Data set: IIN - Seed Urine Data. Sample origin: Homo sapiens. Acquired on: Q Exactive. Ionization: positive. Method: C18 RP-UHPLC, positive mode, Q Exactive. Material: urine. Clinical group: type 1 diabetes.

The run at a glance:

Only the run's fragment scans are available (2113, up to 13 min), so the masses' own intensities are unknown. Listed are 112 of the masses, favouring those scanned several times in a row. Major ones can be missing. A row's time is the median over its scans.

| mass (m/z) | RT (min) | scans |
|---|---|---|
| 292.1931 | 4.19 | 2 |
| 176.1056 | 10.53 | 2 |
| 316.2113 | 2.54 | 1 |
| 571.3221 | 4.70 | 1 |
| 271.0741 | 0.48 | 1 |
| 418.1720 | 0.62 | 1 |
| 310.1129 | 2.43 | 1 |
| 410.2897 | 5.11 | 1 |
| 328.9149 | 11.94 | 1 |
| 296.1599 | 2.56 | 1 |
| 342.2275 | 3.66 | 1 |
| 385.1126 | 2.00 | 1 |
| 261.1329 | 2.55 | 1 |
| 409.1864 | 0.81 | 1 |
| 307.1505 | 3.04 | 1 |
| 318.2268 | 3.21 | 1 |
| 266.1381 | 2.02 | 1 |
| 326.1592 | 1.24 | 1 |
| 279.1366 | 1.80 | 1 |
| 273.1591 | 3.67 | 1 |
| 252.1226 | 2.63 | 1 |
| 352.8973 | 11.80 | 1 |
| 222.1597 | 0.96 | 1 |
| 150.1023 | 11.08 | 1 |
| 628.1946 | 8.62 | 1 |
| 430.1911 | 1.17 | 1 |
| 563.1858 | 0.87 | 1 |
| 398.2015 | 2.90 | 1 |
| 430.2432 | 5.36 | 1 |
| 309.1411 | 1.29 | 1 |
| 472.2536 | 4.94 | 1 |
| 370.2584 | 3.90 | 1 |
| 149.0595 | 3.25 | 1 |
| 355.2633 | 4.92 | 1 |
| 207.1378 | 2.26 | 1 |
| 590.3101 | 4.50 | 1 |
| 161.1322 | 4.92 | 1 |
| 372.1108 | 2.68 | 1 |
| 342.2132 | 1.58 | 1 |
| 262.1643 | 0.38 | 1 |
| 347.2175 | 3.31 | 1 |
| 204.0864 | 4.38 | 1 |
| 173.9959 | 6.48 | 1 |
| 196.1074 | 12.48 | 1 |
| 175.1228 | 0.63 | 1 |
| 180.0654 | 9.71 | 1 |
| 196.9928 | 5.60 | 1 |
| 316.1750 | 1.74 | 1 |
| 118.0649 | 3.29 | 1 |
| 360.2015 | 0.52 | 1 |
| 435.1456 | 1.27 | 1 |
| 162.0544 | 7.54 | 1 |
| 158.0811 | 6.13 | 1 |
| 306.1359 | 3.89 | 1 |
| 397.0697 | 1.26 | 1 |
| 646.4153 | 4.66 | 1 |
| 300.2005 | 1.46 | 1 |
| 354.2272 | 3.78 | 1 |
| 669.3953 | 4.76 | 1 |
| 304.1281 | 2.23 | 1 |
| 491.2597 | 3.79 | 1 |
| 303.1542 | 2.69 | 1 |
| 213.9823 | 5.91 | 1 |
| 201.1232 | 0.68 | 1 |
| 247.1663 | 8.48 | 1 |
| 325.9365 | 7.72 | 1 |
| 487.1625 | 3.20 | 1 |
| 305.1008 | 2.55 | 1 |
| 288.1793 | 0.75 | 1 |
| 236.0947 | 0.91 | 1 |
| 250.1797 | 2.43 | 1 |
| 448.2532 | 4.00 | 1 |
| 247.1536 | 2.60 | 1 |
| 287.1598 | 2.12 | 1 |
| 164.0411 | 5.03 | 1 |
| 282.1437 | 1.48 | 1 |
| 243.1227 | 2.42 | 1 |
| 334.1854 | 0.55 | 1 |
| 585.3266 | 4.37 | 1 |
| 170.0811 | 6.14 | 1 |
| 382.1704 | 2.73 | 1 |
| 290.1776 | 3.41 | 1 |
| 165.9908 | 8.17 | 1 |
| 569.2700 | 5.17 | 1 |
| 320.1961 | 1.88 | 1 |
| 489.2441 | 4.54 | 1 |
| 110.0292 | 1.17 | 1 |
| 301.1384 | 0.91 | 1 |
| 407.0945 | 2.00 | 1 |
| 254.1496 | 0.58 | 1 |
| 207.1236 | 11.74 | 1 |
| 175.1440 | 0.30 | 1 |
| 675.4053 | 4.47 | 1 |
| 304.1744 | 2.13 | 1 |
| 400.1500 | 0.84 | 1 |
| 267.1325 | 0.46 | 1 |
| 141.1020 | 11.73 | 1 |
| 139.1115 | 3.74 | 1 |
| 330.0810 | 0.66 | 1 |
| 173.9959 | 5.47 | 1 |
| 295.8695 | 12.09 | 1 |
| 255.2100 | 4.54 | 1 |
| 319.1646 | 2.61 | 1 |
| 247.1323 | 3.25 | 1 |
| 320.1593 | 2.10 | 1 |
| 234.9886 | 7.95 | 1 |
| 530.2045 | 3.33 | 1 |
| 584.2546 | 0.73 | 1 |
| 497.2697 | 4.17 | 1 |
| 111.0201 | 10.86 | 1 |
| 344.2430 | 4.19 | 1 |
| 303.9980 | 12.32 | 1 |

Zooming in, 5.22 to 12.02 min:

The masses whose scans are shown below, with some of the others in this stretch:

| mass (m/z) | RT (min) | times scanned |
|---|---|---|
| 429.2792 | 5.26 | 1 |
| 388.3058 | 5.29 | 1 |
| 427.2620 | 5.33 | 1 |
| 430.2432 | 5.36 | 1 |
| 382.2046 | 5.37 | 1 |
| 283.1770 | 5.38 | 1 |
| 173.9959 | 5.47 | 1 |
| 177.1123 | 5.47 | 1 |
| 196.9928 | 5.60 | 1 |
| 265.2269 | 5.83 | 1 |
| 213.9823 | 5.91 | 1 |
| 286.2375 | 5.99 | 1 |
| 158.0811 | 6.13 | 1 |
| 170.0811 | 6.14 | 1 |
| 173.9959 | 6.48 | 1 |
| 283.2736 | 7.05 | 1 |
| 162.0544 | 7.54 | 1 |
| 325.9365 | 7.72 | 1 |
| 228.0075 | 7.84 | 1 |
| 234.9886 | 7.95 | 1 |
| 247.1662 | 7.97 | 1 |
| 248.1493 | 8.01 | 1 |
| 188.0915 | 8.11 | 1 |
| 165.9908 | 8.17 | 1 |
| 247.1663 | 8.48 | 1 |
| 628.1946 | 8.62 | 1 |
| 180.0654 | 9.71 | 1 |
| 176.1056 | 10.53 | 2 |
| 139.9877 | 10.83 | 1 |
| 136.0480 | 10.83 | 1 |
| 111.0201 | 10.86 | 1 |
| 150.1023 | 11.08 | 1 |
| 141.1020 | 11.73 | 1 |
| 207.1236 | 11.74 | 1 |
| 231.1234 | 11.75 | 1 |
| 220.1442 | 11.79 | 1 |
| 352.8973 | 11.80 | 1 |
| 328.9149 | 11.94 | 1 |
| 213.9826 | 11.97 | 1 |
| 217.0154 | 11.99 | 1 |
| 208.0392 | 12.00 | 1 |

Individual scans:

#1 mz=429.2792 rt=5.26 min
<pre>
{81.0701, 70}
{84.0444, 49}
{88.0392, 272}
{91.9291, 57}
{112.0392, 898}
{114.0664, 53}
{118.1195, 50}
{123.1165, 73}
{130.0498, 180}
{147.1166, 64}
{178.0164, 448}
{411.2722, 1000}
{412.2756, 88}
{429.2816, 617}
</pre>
Small ions: 147.1166 C11H15+, 130.0498 C5H8NO3+, 123.1165 C9H15+, 112.0392 C5H6NO2+, 88.0392 C3H6NO2+, 81.0701 C6H9+.

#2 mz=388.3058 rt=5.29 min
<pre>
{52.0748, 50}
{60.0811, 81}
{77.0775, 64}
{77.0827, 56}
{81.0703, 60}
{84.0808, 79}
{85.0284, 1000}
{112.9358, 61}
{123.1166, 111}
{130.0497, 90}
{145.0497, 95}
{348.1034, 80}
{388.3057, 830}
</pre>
[M+H]+ of CAR 14:0;O, C21H41NO5 (rule-based lipid annotation).
Fragment ions: 388.3057 = C21H42NO5+ precursor; 145.0497 = C6H9O4+; 130.0497 = C5H8NO3+; 123.1166 = C9H15+; 85.0284 = C4H5O2+; 84.0808 = C5H10N+; 81.0703 = C6H9+; 60.0811 = C3H10N+

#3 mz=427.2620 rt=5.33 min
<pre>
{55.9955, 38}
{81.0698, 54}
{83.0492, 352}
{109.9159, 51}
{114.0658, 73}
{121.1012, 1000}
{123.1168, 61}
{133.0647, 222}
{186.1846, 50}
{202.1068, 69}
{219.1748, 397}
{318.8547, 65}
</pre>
Best ion formula, uncertain: C22H39N2O4S+.
Fragment ions: 219.1748 = C15H23O+; 202.1068 = C9H16NO4+; 186.1846 = C11H24NO+; 133.0647 = C9H9O+; 123.1168 = C9H15+; 121.1012 = C9H13+; 83.0492 = C5H7O+; 81.0698 = C6H9+

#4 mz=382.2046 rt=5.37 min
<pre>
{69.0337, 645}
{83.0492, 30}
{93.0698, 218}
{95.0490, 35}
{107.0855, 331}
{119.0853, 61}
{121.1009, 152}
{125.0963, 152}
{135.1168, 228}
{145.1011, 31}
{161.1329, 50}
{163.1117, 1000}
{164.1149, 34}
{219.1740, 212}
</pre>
Best ion formula, uncertain: C20H32NO4S+. Class: Carboxylic acids and derivatives.
Fragment ions: 219.1740 = C15H23O+; 163.1117 = C11H15O+; 161.1329 = C12H17+; 135.1168 = C10H15+; 125.0963 = C8H13O+; 121.1009 = C9H13+; 119.0853 = C9H11+; 107.0855 = C8H11+; 93.0698 = C7H9+; 69.0337 = C4H5O+

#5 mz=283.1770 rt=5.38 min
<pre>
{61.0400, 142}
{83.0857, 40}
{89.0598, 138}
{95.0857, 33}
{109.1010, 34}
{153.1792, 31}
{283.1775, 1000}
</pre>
Candidate ion formulas, none certain: C13H23N4O3+, score 0.11. Small ions: 109.1010 C8H13+, 95.0857 C7H11+, 89.0598 C4H9O2+, 83.0857 C6H11+. Often a marker: 89.0598 (polyethylene glycol unit); isomers are possible.

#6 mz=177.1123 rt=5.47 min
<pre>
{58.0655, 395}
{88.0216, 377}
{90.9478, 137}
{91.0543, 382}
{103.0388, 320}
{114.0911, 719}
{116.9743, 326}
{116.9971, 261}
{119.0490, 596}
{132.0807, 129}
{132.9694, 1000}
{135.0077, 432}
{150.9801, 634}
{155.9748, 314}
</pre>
Best ion formula, uncertain: C8H17O4+. This spectrum alone may not be enough to confirm it. Some main peaks are unassigned, so the spectrum may be mixed.

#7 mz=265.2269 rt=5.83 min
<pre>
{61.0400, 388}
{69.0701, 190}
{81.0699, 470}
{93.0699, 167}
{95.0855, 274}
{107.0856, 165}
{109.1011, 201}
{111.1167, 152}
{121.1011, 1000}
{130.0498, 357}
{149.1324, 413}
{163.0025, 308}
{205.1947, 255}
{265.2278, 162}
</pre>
Candidate ion formulas, none certain: C16H29N2O+, score 0.36. Small ions: 149.1324 C11H17+, 121.1011 C9H13+, 111.1167 C8H15+, 109.1011 C8H13+, 107.0856 C8H11+, 95.0855 C7H11+, 93.0699 C7H9+, 81.0699 C6H9+, 69.0701 C5H9+.

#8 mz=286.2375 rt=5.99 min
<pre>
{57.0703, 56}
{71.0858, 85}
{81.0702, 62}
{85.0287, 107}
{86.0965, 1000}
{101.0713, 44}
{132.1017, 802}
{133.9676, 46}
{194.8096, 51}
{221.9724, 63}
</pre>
[M+H]+ of C16H31NO3; a weak lead is 2-(decanoylamino)hexanoic acid, CCCCCCCCCC(=O)NC(CCCC)C(=O)O or something close to it. Class: Carboxylic acids and derivatives.
Fragment ions: 132.1017 = C6H14NO2+; 86.0965 = C5H12N+; 85.0287 = C4H5O2+; 81.0702 = C6H9+; 71.0858 = C5H11+; 57.0703 = C4H9+

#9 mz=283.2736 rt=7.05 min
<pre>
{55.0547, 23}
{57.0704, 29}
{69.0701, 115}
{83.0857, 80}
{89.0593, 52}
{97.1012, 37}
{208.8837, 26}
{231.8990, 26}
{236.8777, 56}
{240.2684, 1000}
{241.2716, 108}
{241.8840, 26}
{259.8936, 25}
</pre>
Likely formula C17H34N2O ([M+H]+, ion C17H35N2O+).
Chance of each structure for C17H34N2O [M+H]+: [(Z)-hexadec-7-enyl]urea, CCCCCCCCC=CCCCCCCNC(N)=O 44%; other 56%
Fragment ions: 240.2684 = C16H34N+ (HNCO lost); 83.0857 = C6H11+; 69.0701 = C5H9+

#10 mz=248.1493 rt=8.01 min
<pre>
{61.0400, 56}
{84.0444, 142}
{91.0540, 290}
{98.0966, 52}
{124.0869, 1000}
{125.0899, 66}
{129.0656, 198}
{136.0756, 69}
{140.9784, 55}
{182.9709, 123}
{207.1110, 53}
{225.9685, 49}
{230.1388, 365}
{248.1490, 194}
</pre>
Best ion formula, uncertain: C11H22NO5+. This spectrum alone may not be enough to confirm it.

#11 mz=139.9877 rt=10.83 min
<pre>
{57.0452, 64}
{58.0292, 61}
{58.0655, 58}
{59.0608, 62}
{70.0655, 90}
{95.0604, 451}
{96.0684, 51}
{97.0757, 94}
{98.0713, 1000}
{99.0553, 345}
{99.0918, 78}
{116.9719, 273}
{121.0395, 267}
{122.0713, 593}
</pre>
Unassigned.

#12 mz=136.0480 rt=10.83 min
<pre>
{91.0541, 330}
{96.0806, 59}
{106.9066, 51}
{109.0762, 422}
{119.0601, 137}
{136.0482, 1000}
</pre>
Ion formula C4H7N3NaO+; adduct and structure open. Another ion of the same compound would help confirm this.

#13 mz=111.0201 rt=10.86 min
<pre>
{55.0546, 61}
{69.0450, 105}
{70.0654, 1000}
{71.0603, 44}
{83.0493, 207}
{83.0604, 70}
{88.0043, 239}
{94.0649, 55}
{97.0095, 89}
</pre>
Not annotated.

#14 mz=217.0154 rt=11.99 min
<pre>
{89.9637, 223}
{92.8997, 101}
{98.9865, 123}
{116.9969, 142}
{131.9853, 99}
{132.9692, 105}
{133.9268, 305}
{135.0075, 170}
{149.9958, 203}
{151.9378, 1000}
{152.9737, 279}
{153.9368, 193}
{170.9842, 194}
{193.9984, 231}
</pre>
Reads as inorganic or metal-containing ion.

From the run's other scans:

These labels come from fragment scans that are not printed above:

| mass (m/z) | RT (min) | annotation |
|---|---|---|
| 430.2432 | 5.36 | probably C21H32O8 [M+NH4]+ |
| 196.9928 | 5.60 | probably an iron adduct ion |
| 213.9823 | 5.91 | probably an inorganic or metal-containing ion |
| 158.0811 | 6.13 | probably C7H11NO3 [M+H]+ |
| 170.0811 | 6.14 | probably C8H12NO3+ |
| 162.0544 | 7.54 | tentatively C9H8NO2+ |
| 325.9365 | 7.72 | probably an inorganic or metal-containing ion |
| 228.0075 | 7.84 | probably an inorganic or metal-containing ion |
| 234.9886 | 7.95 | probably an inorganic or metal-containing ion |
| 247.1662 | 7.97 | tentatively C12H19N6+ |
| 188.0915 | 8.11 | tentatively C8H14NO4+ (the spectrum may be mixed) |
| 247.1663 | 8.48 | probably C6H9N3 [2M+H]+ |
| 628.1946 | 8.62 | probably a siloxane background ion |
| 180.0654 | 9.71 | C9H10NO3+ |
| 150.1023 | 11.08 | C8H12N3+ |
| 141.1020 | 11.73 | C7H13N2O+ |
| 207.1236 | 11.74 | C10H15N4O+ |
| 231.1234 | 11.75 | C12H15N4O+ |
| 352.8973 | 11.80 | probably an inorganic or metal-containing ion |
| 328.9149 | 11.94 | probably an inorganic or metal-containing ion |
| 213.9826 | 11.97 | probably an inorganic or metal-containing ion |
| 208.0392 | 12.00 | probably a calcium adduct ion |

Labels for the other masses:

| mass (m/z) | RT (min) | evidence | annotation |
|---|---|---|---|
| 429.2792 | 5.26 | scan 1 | no label |
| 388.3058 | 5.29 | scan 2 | CAR 14:0;O, C21H41NO5 [M+H]+ |
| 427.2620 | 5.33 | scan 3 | tentatively C22H39N2O4S+ |
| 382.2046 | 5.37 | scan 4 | tentatively C20H32NO4S+ |
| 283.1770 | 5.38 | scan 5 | no label |
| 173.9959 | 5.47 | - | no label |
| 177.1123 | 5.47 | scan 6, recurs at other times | tentatively C8H17O4+ (the spectrum may be mixed) (perhaps background, or a peak's tail) |
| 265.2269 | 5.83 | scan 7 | no label |
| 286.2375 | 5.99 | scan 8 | tentatively 2-(decanoylamino)hexanoic acid or an isomer, C16H31NO3 [M+H]+ |
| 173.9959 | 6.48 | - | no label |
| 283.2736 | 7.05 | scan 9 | probably C17H34N2O [M+H]+ |
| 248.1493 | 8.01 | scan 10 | tentatively C11H22NO5+ |
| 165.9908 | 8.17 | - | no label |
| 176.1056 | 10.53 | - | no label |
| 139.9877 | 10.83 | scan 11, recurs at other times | no label (perhaps background, or a peak's tail) |
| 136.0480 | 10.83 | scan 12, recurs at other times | probably C4H7N3NaO+ (perhaps background, or a peak's tail) |
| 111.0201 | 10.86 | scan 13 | no label |
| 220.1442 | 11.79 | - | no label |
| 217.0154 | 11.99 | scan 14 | probably an inorganic or metal-containing ion |